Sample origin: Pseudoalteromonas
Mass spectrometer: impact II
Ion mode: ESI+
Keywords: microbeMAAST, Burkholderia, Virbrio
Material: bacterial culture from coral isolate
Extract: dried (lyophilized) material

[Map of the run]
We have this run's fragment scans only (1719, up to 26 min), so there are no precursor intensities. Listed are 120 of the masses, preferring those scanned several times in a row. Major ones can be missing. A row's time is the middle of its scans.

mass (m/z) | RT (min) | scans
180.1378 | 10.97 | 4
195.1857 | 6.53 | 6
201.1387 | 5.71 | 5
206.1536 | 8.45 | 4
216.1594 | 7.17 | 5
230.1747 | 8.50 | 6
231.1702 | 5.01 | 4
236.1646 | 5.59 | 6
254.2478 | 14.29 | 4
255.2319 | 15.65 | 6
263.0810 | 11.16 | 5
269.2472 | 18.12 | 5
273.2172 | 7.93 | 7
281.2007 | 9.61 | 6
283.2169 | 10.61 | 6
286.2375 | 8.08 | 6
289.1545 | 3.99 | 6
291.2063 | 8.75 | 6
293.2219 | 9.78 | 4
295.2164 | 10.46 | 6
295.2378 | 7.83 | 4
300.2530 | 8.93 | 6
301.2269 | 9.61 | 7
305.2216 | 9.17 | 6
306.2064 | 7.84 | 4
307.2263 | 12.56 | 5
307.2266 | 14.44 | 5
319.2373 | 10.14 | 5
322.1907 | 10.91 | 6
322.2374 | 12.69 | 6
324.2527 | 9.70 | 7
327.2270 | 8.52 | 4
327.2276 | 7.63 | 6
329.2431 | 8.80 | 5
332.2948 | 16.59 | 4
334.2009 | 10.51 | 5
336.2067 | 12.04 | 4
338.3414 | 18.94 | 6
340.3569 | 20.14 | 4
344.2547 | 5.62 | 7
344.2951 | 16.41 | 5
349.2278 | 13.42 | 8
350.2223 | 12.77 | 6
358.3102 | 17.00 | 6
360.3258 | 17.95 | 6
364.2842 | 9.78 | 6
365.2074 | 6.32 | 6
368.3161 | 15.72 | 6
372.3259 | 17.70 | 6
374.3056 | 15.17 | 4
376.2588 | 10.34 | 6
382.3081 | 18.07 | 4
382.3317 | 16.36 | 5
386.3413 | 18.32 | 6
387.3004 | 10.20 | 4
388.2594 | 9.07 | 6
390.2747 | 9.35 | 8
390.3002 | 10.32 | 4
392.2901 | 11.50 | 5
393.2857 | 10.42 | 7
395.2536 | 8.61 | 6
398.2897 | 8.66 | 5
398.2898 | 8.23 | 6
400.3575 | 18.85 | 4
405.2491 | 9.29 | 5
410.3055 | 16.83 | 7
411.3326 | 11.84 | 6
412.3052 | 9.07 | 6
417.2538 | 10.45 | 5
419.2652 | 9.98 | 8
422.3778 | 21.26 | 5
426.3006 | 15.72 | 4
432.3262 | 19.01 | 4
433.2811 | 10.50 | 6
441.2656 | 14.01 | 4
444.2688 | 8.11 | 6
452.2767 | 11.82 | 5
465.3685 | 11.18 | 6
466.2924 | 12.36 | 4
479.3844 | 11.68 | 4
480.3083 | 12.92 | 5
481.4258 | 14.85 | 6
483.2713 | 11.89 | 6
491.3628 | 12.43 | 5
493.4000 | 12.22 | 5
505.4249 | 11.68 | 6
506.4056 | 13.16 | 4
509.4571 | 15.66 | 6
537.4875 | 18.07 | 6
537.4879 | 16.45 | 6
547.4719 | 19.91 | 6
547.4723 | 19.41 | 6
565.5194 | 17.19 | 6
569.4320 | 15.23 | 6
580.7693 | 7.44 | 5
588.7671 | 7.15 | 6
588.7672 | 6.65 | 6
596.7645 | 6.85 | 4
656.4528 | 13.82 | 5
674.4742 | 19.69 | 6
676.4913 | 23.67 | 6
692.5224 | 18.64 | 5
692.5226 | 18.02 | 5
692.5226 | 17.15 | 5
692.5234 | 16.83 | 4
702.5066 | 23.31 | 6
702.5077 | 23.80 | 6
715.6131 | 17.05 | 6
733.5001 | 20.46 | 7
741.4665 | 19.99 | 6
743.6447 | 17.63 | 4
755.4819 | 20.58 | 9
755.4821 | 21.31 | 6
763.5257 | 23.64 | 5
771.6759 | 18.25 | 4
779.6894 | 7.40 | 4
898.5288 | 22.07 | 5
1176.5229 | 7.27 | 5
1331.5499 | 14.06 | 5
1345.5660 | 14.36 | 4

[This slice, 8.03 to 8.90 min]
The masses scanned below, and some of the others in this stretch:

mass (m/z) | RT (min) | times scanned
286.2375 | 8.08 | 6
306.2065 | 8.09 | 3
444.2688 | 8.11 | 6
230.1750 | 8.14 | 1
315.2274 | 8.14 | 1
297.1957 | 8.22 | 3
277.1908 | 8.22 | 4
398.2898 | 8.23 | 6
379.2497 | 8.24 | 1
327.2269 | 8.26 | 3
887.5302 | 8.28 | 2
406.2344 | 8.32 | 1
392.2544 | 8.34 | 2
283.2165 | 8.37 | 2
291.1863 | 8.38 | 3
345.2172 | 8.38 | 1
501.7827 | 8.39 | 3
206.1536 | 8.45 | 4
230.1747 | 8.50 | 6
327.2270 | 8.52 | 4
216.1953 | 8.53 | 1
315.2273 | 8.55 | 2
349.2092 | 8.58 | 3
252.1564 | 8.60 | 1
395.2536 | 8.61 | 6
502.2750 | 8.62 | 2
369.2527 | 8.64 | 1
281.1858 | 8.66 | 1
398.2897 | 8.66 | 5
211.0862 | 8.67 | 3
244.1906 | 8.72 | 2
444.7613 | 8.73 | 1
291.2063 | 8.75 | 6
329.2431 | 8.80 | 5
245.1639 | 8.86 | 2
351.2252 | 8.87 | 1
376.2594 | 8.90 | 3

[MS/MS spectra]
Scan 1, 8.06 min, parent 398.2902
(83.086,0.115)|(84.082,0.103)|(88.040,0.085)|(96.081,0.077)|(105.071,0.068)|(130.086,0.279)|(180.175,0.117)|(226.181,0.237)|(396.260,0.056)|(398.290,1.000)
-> Best ion formula, uncertain: C22H40NO5+.
Fragment ions:
  m/z 83.086 C6H11+
  m/z 84.082 C5H10N+
  m/z 88.040 C3H6NO2+
  m/z 96.081 C6H10N+
  m/z 105.071 C8H9+
  m/z 130.086 C6H12NO2+
  m/z 180.175 C12H22N+
  m/z 226.181 C13H24NO2+ (C9H16O3 lost)
  m/z 398.290 precursor

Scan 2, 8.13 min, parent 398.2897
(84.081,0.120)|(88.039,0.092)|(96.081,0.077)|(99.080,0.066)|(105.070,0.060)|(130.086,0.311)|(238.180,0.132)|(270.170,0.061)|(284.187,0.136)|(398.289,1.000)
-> The ion is C22H40NO5+.
Fragment ions:
  m/z 84.081 C5H10N+
  m/z 88.039 C3H6NO2+
  m/z 96.081 C6H10N+
  m/z 99.080 C6H11O+
  m/z 105.070 C8H9+
  m/z 130.086 C6H12NO2+
  m/z 238.180 C14H24NO2+ (C8H16O3 lost)
  m/z 270.170 C14H24NO4+ (C8H16O lost)
  m/z 284.187 C15H26NO4+ (C7H14O lost)
  m/z 398.289 precursor

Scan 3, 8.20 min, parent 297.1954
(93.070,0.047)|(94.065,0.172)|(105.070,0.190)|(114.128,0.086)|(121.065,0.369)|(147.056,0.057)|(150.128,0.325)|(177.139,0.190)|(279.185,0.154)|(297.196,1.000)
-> Ion C19H25N2O+, likely [M+H]+ of C19H24N2O; structure open.
Fragment ions:
  m/z 93.070 C7H9+
  m/z 94.065 C6H8N+
  m/z 105.070 C8H9+ (C11H16N2O lost)
  m/z 114.128 C7H16N+ (C12H9NO lost)
  m/z 121.065 C8H9O+ (C11H16N2 lost)
  m/z 147.056 C8H7N2O+ (C11H18 lost)
  m/z 150.128 C10H16N+ (C9H9NO lost)
  m/z 177.139 C11H17N2+ (C8H8O lost)
  m/z 279.185 C19H23N2+ (H2O lost)
  m/z 297.196 precursor

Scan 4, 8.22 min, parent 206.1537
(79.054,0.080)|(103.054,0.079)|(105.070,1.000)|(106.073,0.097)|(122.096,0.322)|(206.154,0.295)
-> Ion C13H20NO+, likely [M+H]+ of C13H19NO; structure open.
Fragment ions:
  m/z 79.054 C6H7+ (C7H13NO lost)
  m/z 103.054 C8H7+ (C5H13NO lost)
  m/z 105.070 C8H9+ (C5H11NO lost)
  m/z 122.096 C8H12N+ (C5H8O lost)
  m/z 206.154 precursor
Chance of each structure for C13H19NO [M+H]+:
  3-methyl-n-(2-phenylethyl)butanamide, CC(C)CC(=O)NCCc1ccccc1, p=14%
  N-(2-phenylethyl)pentanamide, CCCCC(=O)NCCc1ccccc1, p=7%
  2-Methylbutyric acid 2-phenylethylamide, CCC(C)C(=O)NCCc1ccccc1, p=6%
  not listed, p=73%

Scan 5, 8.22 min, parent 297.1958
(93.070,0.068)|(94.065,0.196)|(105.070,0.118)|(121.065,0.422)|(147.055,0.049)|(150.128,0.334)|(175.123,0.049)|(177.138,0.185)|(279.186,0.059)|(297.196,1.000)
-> Ion C19H25N2O+, likely [M+H]+ of C19H24N2O; structure open.
Fragment ions:
  m/z 93.070 C7H9+
  m/z 94.065 C6H8N+
  m/z 105.070 C8H9+ (C11H16N2O lost)
  m/z 121.065 C8H9O+ (C11H16N2 lost)
  m/z 147.055 C8H7N2O+ (C11H18 lost)
  m/z 150.128 C10H16N+ (C9H9NO lost)
  m/z 175.123 C11H15N2+ (C8H10O lost)
  m/z 177.138 C11H17N2+ (C8H8O lost)
  m/z 279.186 C19H23N2+ (H2O lost)
  m/z 297.196 precursor

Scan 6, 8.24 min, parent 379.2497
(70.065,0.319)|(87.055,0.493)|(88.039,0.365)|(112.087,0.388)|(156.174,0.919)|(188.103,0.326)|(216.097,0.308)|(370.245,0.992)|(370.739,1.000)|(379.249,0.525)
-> Low-mass fragments fit 156.174 C10H22N+, 112.087 C5H10N3+, 88.039 C3H6NO2+, 87.055 C3H7N2O+, 70.065 C4H8N+. Formula: undetermined. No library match.

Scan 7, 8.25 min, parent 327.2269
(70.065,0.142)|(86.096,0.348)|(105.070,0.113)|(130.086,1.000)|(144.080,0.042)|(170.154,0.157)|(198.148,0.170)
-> Ion C17H31N2O4+, likely [M+H]+ of C17H30N2O4; structure open. Class: Carboxylic acids and derivatives.
Fragment ions:
  m/z 70.065 C4H8N+
  m/z 86.096 C5H12N+
  m/z 105.070 C8H9+
  m/z 130.086 C6H12NO2+ (C11H19NO2 lost)
  m/z 170.154 C10H20NO+ (C7H11NO3 lost)
  m/z 198.148 C11H20NO2+ (C6H11NO2 lost)

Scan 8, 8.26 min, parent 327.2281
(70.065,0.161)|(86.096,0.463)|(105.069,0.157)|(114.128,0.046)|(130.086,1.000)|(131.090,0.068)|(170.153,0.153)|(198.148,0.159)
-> Ion C17H31N2O4+, likely [M+H]+ of C17H30N2O4; structure open.
Fragment ions:
  m/z 70.065 C4H8N+
  m/z 86.096 C5H12N+
  m/z 105.069 C8H9+
  m/z 114.128 C7H16N+
  m/z 130.086 C6H12NO2+ (C11H19NO2 lost)
  m/z 170.153 C10H20NO+ (C7H11NO3 lost)
  m/z 198.148 C11H20NO2+ (C6H11NO2 lost)

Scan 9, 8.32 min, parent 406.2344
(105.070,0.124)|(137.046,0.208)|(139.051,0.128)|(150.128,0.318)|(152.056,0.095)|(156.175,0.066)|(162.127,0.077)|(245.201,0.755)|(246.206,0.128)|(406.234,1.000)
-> Low-mass fragments fit 156.175 C10H22N+, 150.128 C10H16N+, 105.070 C8H9+. Formula: undetermined. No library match.

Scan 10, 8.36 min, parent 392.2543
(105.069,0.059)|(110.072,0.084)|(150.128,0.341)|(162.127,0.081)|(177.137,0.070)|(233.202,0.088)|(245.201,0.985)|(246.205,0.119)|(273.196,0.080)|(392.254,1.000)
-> Best ion formula, uncertain: C21H34N3O4+.
Fragment ions:
  m/z 105.069 C8H9+
  m/z 110.072 C5H8N3+
  m/z 150.128 C10H16N+
  m/z 162.127 C11H16N+
  m/z 233.202 C15H25N2+ (C6H9NO4 lost)
  m/z 245.201 C16H25N2+ (C5H9NO4 lost)
  m/z 273.196 C17H25N2O+ (C4H9NO3 lost)
  m/z 392.254 precursor
Chance of each structure for C21H33N3O4 [M+H]+:
  CC(O)C(NC(=O)CN1CCCC2=CC3CC(CN4CCCCC34)C21)C(=O)O (in silico), p=12%
  not listed, p=88%

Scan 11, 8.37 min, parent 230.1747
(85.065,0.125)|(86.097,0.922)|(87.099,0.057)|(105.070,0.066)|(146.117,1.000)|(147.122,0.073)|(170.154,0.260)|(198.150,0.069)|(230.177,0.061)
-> Ion C12H24NO3+, likely [M+H]+ of C12H23NO3; structure open.
Fragment ions:
  m/z 85.065 C5H9O+ (C7H15NO2 lost)
  m/z 86.097 C5H12N+ (C7H12O3 lost)
  m/z 105.070 C8H9+
  m/z 146.117 C7H16NO2+ (C5H8O lost)
  m/z 170.154 C10H20NO+ (C2H4O2 lost)
  m/z 230.177 precursor
Chance of each structure for C12H23NO3 [M+H]+:
  methyl 4-methyl-2-(pentanoylamino)pentanoate, CCCCC(=O)NC(CC(C)C)C(=O)OC, p=10%
  not listed, p=90%

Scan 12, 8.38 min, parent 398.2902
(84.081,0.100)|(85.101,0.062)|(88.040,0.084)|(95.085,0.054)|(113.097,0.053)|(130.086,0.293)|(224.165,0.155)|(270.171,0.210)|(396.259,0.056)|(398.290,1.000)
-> Ion C22H40NO5+, likely [M+H]+ of C22H39NO5; structure open.
Fragment ions:
  m/z 84.081 C5H10N+
  m/z 85.101 C6H13+
  m/z 88.040 C3H6NO2+
  m/z 95.085 C7H11+
  m/z 113.097 C7H13O+
  m/z 130.086 C6H12NO2+
  m/z 224.165 C13H22NO2+ (C9H18O3 lost)
  m/z 270.171 C14H24NO4+ (C8H16O lost)
  m/z 398.290 precursor

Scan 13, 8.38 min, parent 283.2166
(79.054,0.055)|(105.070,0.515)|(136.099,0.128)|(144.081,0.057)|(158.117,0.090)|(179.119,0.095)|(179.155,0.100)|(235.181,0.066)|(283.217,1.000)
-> The ion is C19H27N2+.
Fragment ions:
  m/z 79.054 C6H7+
  m/z 105.070 C8H9+ (C11H18N2 lost)
  m/z 136.099 C8H12N2+•
  m/z 144.081 C10H10N+ (C9H17N lost)
  m/z 179.155 C11H19N2+ (C8H8 lost)
  m/z 283.217 precursor

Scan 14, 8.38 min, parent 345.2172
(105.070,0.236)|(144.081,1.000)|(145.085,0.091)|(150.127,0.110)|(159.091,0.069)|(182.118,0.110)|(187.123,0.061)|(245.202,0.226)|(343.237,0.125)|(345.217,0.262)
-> Ion C20H29N2O3+, likely [M+H]+ of C20H28N2O3; structure open.
Fragment ions:
  m/z 105.070 C8H9+
  m/z 144.081 C10H10N+
  m/z 150.127 C10H16N+ (C10H13NO3 lost)
  m/z 159.091 C10H11N2+ (C10H18O3 lost)
  m/z 182.118 C10H16NO2+ (C10H13NO lost)
  m/z 187.123 C12H15N2+ (C8H14O3 lost)
  m/z 245.202 C16H25N2+ (C4H4O3 lost)
  m/z 345.217 precursor

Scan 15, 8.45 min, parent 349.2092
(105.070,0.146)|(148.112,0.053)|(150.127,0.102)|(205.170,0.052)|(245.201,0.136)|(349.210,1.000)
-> Ion C17H30N2NaO4+, likely [M+Na]+ of C17H30N2O4; structure open. Class: Carboxylic acids and derivatives. Another ion of the same compound would help confirm this.
Fragment ions:
  m/z 105.070 C8H9+
  m/z 148.112 C10H14N+
  m/z 150.127 C10H16N+ (C7H14NNaO4 lost)
  m/z 205.170 C13H21N2+ (C4H9NaO4 lost)
  m/z 245.201 C16H25N2+
  m/z 349.210 precursor

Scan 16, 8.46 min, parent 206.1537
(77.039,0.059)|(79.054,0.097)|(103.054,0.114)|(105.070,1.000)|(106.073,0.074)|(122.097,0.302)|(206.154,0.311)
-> Ion C13H20NO+, likely [M+H]+ of C13H19NO; structure open.
Fragment ions:
  m/z 77.039 C6H5+ (C7H15NO lost)
  m/z 79.054 C6H7+ (C7H13NO lost)
  m/z 103.054 C8H7+ (C5H13NO lost)
  m/z 105.070 C8H9+ (C5H11NO lost)
  m/z 122.097 C8H12N+ (C5H8O lost)
  m/z 206.154 precursor
Chance of each structure for C13H19NO [M+H]+:
  N-(2-phenylethyl)pentanamide, CCCCC(=O)NCCc1ccccc1, p=19%
  3-methyl-n-(2-phenylethyl)butanamide, CC(C)CC(=O)NCCc1ccccc1, p=19%
  2-Methylbutyric acid 2-phenylethylamide, CCC(C)C(=O)NCCc1ccccc1, p=3%
  not listed, p=59%

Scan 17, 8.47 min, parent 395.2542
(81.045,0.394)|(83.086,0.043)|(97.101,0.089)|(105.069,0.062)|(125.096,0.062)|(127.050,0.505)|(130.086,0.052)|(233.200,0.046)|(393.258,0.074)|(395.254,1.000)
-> Level 4: C21H34N2O5 | [M+H]+.
Fragment ions:
  m/z 81.045 C4H5N2+
  m/z 83.086 C6H11+
  m/z 97.101 C7H13+
  m/z 105.069 C8H9+
  m/z 125.096 C8H13O+
  m/z 127.050 C5H7N2O2+
  m/z 130.086 C6H12NO2+
  m/z 233.200 C15H25N2+ (C6H10O5 lost)
  m/z 395.254 precursor

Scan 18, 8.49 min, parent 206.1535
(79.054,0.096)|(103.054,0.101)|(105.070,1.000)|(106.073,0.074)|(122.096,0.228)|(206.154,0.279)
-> Ion C13H20NO+, likely [M+H]+ of C13H19NO; structure open.
Fragment ions:
  m/z 79.054 C6H7+ (C7H13NO lost)
  m/z 103.054 C8H7+ (C5H13NO lost)
  m/z 105.070 C8H9+ (C5H11NO lost)
  m/z 122.096 C8H12N+ (C5H8O lost)
  m/z 206.154 precursor
Chance of each structure for C13H19NO [M+H]+:
  3-methyl-n-(2-phenylethyl)butanamide, CC(C)CC(=O)NCCc1ccccc1, p=14%
  N-(2-phenylethyl)pentanamide, CCCCC(=O)NCCc1ccccc1, p=7%
  2-Methylbutyric acid 2-phenylethylamide, CCC(C)C(=O)NCCc1ccccc1, p=6%
  not listed, p=73%

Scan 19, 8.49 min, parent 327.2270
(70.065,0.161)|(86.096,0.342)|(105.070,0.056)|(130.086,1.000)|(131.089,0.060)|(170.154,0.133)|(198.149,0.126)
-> Elutes with scan 15, and the two masses fit one molecule, C17H30N2O4, as [M+Na]+ there and [M+H]+ here. So this ion is probably C17H31N2O4+.
Fragment ions:
  m/z 70.065 C4H8N+
  m/z 86.096 C5H12N+
  m/z 105.070 C8H9+
  m/z 130.086 C6H12NO2+ (C11H19NO2 lost)
  m/z 170.154 C10H20NO+ (C7H11NO3 lost)
  m/z 198.149 C11H20NO2+ (C6H11NO2 lost)

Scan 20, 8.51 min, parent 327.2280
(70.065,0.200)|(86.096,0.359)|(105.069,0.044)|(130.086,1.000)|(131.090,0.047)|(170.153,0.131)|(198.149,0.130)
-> Comes out with scan 15, and the two masses fit one molecule, C17H30N2O4, as [M+Na]+ there and [M+H]+ here. The ion is then C17H31N2O4+.
Fragment ions:
  m/z 70.065 C4H8N+
  m/z 86.096 C5H12N+
  m/z 105.069 C8H9+
  m/z 130.086 C6H12NO2+ (C11H19NO2 lost)
  m/z 170.153 C10H20NO+ (C7H11NO3 lost)
  m/z 198.149 C11H20NO2+ (C6H11NO2 lost)

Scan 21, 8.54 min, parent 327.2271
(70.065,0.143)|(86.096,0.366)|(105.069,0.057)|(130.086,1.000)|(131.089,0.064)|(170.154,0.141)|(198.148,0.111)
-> Elutes with scan 15, and the two masses fit one molecule, C17H30N2O4, as [M+Na]+ there and [M+H]+ here. The ion is then C17H31N2O4+.
Fragment ions:
  m/z 70.065 C4H8N+
  m/z 86.096 C5H12N+
  m/z 105.069 C8H9+
  m/z 130.086 C6H12NO2+ (C11H19NO2 lost)
  m/z 170.154 C10H20NO+ (C7H11NO3 lost)
  m/z 198.148 C11H20NO2+ (C6H11NO2 lost)

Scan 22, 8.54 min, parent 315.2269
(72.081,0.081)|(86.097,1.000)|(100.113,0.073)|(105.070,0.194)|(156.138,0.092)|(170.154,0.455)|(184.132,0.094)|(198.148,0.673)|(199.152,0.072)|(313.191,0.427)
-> Ion C16H31N2O4+, likely [M+H]+ of C16H30N2O4; structure open.
Fragment ions:
  m/z 72.081 C4H10N+
  m/z 86.097 C5H12N+
  m/z 100.113 C6H14N+
  m/z 105.070 C8H9+
  m/z 156.138 C9H18NO+ (C7H13NO3 lost)
  m/z 170.154 C10H20NO+ (C6H11NO3 lost)
  m/z 198.148 C11H20NO2+ (C5H11NO2 lost)

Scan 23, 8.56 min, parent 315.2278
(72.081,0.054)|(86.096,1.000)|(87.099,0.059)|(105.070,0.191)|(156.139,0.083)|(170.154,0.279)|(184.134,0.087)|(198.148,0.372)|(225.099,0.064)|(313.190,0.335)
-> Ion C16H31N2O4+, likely [M+H]+ of C16H30N2O4; structure open.
Fragment ions:
  m/z 72.081 C4H10N+
  m/z 86.096 C5H12N+
  m/z 105.070 C8H9+
  m/z 156.139 C9H18NO+ (C7H13NO3 lost)
  m/z 170.154 C10H20NO+ (C6H11NO3 lost)
  m/z 184.134 C10H18NO2+ (C6H13NO2 lost)
  m/z 198.148 C11H20NO2+ (C5H11NO2 lost)

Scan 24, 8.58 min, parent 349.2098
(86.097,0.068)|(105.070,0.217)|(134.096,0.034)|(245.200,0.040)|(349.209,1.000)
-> Ion C17H30N2NaO4+, likely [M+Na]+ of C17H30N2O4; structure open. Another ion of the same compound would help confirm this.
Fragment ions:
  m/z 86.097 C5H12N+
  m/z 105.070 C8H9+
  m/z 134.096 C9H12N+
  m/z 349.209 precursor

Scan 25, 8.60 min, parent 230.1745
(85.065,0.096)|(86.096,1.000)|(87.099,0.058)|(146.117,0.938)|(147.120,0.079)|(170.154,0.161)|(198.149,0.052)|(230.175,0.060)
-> Ion C12H24NO3+, likely [M+H]+ of C12H23NO3; structure open.
Fragment ions:
  m/z 85.065 C5H9O+ (C7H15NO2 lost)
  m/z 86.096 C5H12N+ (C7H12O3 lost)
  m/z 146.117 C7H16NO2+ (C5H8O lost)
  m/z 170.154 C10H20NO+ (C2H4O2 lost)
  m/z 198.149 C11H20NO2+ (CH4O lost)
  m/z 230.175 precursor
Chance of each structure for C12H23NO3 [M+H]+:
  methyl 4-methyl-2-(pentanoylamino)pentanoate, CCCCC(=O)NC(CC(C)C)C(=O)OC, p=10%
  not listed, p=90%

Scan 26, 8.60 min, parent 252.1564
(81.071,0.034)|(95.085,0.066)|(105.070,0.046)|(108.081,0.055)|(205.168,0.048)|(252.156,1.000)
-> Ion C12H23NNaO3+, likely [M+Na]+ of C12H23NO3; structure open. Another ion of the same compound would help confirm this.
Fragment ions:
  m/z 81.071 C6H9+ (C6H14NNaO3 lost)
  m/z 95.085 C7H11+ (C5H12NNaO3 lost)
  m/z 105.070 C8H9+
  m/z 108.081 C7H10N+
  m/z 252.156 precursor

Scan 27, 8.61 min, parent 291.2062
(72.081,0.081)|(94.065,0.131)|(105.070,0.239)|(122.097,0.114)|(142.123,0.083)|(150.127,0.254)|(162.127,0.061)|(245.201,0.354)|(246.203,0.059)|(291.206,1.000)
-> Ion C17H27N2O2+, likely [M+H]+ of C17H26N2O2; structure open.
Fragment ions:
  m/z 72.081 C4H10N+
  m/z 94.065 C6H8N+ (C11H19NO2 lost)
  m/z 105.070 C8H9+ (C9H18N2O2 lost)
  m/z 122.097 C8H12N+ (C9H15NO2 lost)
  m/z 142.123 C8H16NO+ (C9H11NO lost)
  m/z 150.127 C10H16N+ (C7H11NO2 lost)
  m/z 162.127 C11H16N+ (C6H11NO2 lost)
  m/z 245.201 C16H25N2+ (CH2O2 lost)
  m/z 291.206 precursor

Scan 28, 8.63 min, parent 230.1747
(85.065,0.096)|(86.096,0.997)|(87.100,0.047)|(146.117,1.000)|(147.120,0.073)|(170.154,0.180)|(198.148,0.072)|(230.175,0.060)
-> Ion C12H24NO3+, likely [M+H]+ of C12H23NO3; structure open.
Fragment ions:
  m/z 85.065 C5H9O+ (C7H15NO2 lost)
  m/z 86.096 C5H12N+ (C7H12O3 lost)
  m/z 146.117 C7H16NO2+ (C5H8O lost)
  m/z 170.154 C10H20NO+ (C2H4O2 lost)
  m/z 198.148 C11H20NO2+ (CH4O lost)
  m/z 230.175 precursor
Chance of each structure for C12H23NO3 [M+H]+:
  methyl 4-methyl-2-(pentanoylamino)pentanoate, CCCCC(=O)NC(CC(C)C)C(=O)OC, p=10%
  not listed, p=90%

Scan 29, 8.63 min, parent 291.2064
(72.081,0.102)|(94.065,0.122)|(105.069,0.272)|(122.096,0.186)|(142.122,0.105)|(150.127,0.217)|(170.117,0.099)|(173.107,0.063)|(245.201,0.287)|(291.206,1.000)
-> Ion C17H27N2O2+, likely [M+H]+ of C17H26N2O2; structure open.
Fragment ions:
  m/z 72.081 C4H10N+
  m/z 94.065 C6H8N+ (C11H19NO2 lost)
  m/z 105.069 C8H9+ (C9H18N2O2 lost)
  m/z 122.096 C8H12N+ (C9H15NO2 lost)
  m/z 142.122 C8H16NO+ (C9H11NO lost)
  m/z 150.127 C10H16N+ (C7H11NO2 lost)
  m/z 170.117 C9H16NO2+ (C8H11N lost)
  m/z 173.107 C11H13N2+ (C6H14O2 lost)
  m/z 245.201 C16H25N2+ (CH2O2 lost)
  m/z 291.206 precursor

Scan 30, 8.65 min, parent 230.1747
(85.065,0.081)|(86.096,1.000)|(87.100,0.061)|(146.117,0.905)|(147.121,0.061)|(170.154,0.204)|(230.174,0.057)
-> Ion C12H24NO3+, likely [M+H]+ of C12H23NO3; structure open.
Fragment ions:
  m/z 85.065 C5H9O+ (C7H15NO2 lost)
  m/z 86.096 C5H12N+ (C7H12O3 lost)
  m/z 146.117 C7H16NO2+ (C5H8O lost)
  m/z 170.154 C10H20NO+ (C2H4O2 lost)
  m/z 230.174 precursor
Chance of each structure for C12H23NO3 [M+H]+:
  methyl 4-methyl-2-(pentanoylamino)pentanoate, CCCCC(=O)NC(CC(C)C)C(=O)OC, p=10%
  not listed, p=90%

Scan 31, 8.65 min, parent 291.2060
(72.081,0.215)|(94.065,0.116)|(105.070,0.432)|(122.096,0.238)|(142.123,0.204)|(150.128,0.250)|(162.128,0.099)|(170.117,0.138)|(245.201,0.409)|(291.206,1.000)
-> Ion C17H27N2O2+, likely [M+H]+ of C17H26N2O2; structure open.
Fragment ions:
  m/z 72.081 C4H10N+
  m/z 94.065 C6H8N+ (C11H19NO2 lost)
  m/z 105.070 C8H9+ (C9H18N2O2 lost)
  m/z 122.096 C8H12N+ (C9H15NO2 lost)
  m/z 142.123 C8H16NO+ (C9H11NO lost)
  m/z 150.128 C10H16N+ (C7H11NO2 lost)
  m/z 162.128 C11H16N+ (C6H11NO2 lost)
  m/z 170.117 C9H16NO2+ (C8H11N lost)
  m/z 245.201 C16H25N2+ (CH2O2 lost)
  m/z 291.206 precursor

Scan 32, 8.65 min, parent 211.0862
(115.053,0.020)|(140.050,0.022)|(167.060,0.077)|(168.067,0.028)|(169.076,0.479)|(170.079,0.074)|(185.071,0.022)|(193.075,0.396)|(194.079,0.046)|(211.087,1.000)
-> [M+H]+, C13H10N2O, c12[nH]c3ccccc3c1ccnc2C(C)=O, 1-acetyl beta carboline [level 2].
Fragment ions:
  m/z 167.060 C11H7N2+ (C2H4O lost)
  m/z 169.076 C11H9N2+ (C2H2O lost)
  m/z 185.071 C11H9N2O+ (C2H2 lost)
  m/z 193.075 C13H9N2+ (H2O lost)
  m/z 211.087 precursor

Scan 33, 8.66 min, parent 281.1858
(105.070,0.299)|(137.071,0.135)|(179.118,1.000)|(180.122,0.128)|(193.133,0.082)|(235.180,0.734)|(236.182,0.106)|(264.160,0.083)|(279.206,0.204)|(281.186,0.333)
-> Ion C15H25N2O3+, likely [M+H]+ of C15H24N2O3; structure open.
Fragment ions:
  m/z 105.070 C8H9+ (C7H16N2O3 lost)
  m/z 137.071 C7H9N2O+ (C8H16O2 lost)
  m/z 179.118 C10H15N2O+ (C5H10O2 lost)
  m/z 193.133 C11H17N2O+ (C4H8O2 lost)
  m/z 235.180 C14H23N2O+ (CH2O2 lost)
  m/z 264.160 C15H22NO3+ (NH3 lost)
  m/z 281.186 precursor
Chance of each structure for C15H24N2O3 [M+H]+:
  Myxofacycline E, CC(C)CCCCc1nc(CCCC(=O)O)cc(=O)[nH]1, p=15%
  not listed, p=85%

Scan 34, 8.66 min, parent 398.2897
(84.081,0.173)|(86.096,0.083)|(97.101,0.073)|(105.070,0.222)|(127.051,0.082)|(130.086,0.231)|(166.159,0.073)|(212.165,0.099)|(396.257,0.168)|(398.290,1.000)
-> Best ion formula, uncertain: C22H40NO5+.
Fragment ions:
  m/z 84.081 C5H10N+
  m/z 86.096 C5H12N+
  m/z 97.101 C7H13+
  m/z 105.070 C8H9+
  m/z 130.086 C6H12NO2+
  m/z 166.159 C11H20N+
  m/z 212.165 C12H22NO2+ (C10H18O3 lost)
  m/z 398.290 precursor

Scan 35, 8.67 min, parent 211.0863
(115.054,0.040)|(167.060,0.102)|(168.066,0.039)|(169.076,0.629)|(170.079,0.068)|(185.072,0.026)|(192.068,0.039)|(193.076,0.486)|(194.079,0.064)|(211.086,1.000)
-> [M+H]+ of 1-acetyl beta carboline (C13H10N2O); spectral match. CC(=O)c1nccc2c1[nH]c1ccccc12.
Fragment ions:
  m/z 167.060 C11H7N2+ (C2H4O lost)
  m/z 169.076 C11H9N2+ (C2H2O lost)
  m/z 185.072 C11H9N2O+ (C2H2 lost)
  m/z 193.076 C13H9N2+ (H2O lost)
  m/z 211.086 precursor

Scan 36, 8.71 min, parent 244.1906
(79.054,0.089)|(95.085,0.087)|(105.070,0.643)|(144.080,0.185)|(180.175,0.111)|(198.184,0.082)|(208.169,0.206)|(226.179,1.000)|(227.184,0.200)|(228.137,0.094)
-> Ion C13H26NO3+, likely [M+H]+ of C13H25NO3; structure open.
Fragment ions:
  m/z 79.054 C6H7+
  m/z 95.085 C7H11+ (C6H15NO3 lost)
  m/z 105.070 C8H9+
  m/z 180.175 C12H22N+ (CH2O2 + H2O lost)
  m/z 198.184 C12H24NO+ (CH2O2 lost)
  m/z 208.169 C13H22NO+ (2 H2O lost)
  m/z 226.179 C13H24NO2+ (H2O lost)

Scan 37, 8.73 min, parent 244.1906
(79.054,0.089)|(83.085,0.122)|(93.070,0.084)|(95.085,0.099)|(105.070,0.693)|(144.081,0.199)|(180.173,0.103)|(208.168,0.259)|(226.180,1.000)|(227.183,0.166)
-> Ion C13H26NO3+, likely [M+H]+ of C13H25NO3; structure open.
Fragment ions:
  m/z 79.054 C6H7+
  m/z 83.085 C6H11+ (C7H15NO3 lost)
  m/z 93.070 C7H9+
  m/z 95.085 C7H11+ (C6H15NO3 lost)
  m/z 105.070 C8H9+
  m/z 208.168 C13H22NO+ (2 H2O lost)
  m/z 226.180 C13H24NO2+ (H2O lost)

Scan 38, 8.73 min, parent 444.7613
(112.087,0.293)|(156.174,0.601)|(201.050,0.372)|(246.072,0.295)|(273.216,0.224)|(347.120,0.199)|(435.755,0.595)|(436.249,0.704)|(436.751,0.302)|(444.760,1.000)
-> Low-mass fragments fit 156.174 C10H22N+, 112.087 C5H10N3+. Formula: undetermined. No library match.

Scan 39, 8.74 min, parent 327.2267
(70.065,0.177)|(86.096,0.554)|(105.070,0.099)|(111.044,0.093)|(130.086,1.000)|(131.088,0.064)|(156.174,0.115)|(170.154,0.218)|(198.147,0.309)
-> This mass peaks at the same time as that of scan 15, and the two masses fit one molecule, C17H30N2O4, as [M+Na]+ there and [M+H]+ here. That would make the ion C17H31N2O4+.
Fragment ions:
  m/z 70.065 C4H8N+
  m/z 86.096 C5H12N+
  m/z 105.070 C8H9+
  m/z 111.044 C6H7O2+
  m/z 130.086 C6H12NO2+ (C11H19NO2 lost)
  m/z 156.174 C10H22N+ (C7H9NO4 lost)
  m/z 170.154 C10H20NO+ (C7H11NO3 lost)

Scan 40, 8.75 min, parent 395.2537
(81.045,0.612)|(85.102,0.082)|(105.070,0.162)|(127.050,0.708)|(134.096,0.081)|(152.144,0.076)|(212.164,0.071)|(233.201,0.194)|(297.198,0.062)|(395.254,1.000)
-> Best ion formula, uncertain: C21H35N2O5+. A better scan would help confirm this.
Fragment ions:
  m/z 81.045 C4H5N2+
  m/z 85.102 C6H13+
  m/z 105.070 C8H9+
  m/z 127.050 C5H7N2O2+
  m/z 134.096 C9H12N+
  m/z 152.144 C10H18N+
  m/z 212.164 C12H22NO2+ (C9H13NO3 lost)
  m/z 233.201 C15H25N2+ (C6H10O5 lost)
  m/z 297.198 C19H25N2O+
  m/z 395.254 precursor

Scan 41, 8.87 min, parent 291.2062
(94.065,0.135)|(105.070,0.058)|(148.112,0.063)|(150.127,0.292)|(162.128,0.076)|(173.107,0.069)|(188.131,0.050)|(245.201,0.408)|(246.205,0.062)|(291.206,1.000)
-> Ion C17H27N2O2+, likely [M+H]+ of C17H26N2O2; structure open.
Fragment ions:
  m/z 94.065 C6H8N+ (C11H19NO2 lost)
  m/z 105.070 C8H9+ (C9H18N2O2 lost)
  m/z 148.112 C10H14N+ (C7H13NO2 lost)
  m/z 150.127 C10H16N+ (C7H11NO2 lost)
  m/z 162.128 C11H16N+ (C6H11NO2 lost)
  m/z 173.107 C11H13N2+ (C6H14O2 lost)
  m/z 188.131 C12H16N2+•
  m/z 245.201 C16H25N2+ (CH2O2 lost)
  m/z 291.206 precursor

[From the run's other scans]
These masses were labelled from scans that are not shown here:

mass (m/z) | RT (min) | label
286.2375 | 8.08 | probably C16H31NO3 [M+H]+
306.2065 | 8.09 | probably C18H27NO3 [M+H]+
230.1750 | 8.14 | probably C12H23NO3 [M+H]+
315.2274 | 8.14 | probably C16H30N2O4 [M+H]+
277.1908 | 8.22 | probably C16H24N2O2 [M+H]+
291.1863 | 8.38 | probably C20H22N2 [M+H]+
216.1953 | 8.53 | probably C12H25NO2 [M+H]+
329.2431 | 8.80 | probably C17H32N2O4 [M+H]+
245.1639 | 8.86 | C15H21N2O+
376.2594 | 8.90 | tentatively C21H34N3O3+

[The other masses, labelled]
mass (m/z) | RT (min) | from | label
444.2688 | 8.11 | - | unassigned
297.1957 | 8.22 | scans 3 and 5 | probably C19H24N2O [M+H]+
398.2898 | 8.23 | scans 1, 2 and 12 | probably C22H39NO5 [M+H]+
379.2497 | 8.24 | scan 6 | unassigned
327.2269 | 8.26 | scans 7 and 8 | probably C17H30N2O4 [M+H]+
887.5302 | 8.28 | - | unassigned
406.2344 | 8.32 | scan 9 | unassigned
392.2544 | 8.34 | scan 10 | tentatively C21H34N3O4+
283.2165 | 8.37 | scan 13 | C19H27N2+
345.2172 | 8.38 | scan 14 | probably C20H28N2O3 [M+H]+
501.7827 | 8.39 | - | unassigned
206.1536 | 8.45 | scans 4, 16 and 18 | probably C13H19NO [M+H]+
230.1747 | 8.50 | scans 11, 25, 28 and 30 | probably C12H23NO3 [M+H]+
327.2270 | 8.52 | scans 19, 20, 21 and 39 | probably C17H30N2O4 [M+H]+
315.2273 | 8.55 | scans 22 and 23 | probably C16H30N2O4 [M+H]+
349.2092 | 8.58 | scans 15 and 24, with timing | probably [M+Na]+ of the molecule that gives 327.2270 (C17H30N2O4)
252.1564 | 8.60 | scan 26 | probably C12H23NO3 [M+Na]+
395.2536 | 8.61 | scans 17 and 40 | probably C21H34N2O5 [M+H]+
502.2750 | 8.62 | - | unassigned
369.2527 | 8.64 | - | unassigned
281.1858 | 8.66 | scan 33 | probably C15H24N2O3 [M+H]+
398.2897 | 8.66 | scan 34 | tentatively C22H40NO5+
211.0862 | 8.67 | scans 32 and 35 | putatively 1-acetyl beta carboline, C13H10N2O [M+H]+
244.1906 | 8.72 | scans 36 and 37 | probably C13H25NO3 [M+H]+
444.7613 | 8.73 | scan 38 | unassigned
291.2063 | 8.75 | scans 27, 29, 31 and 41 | probably C17H26N2O2 [M+H]+
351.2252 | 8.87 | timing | probably [M+Na]+ of the molecule that gives 329.2431 (C17H32N2O4)

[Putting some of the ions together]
- At 8.52 min, 2 masses probably come from one molecule, C17H30N2O4: 327.2270 [M+H]+ and 349.2092 [M+Na]+.
- At 8.80 min, 2 masses probably come from one molecule, C17H32N2O4: 329.2431 [M+H]+ and 351.2252 [M+Na]+.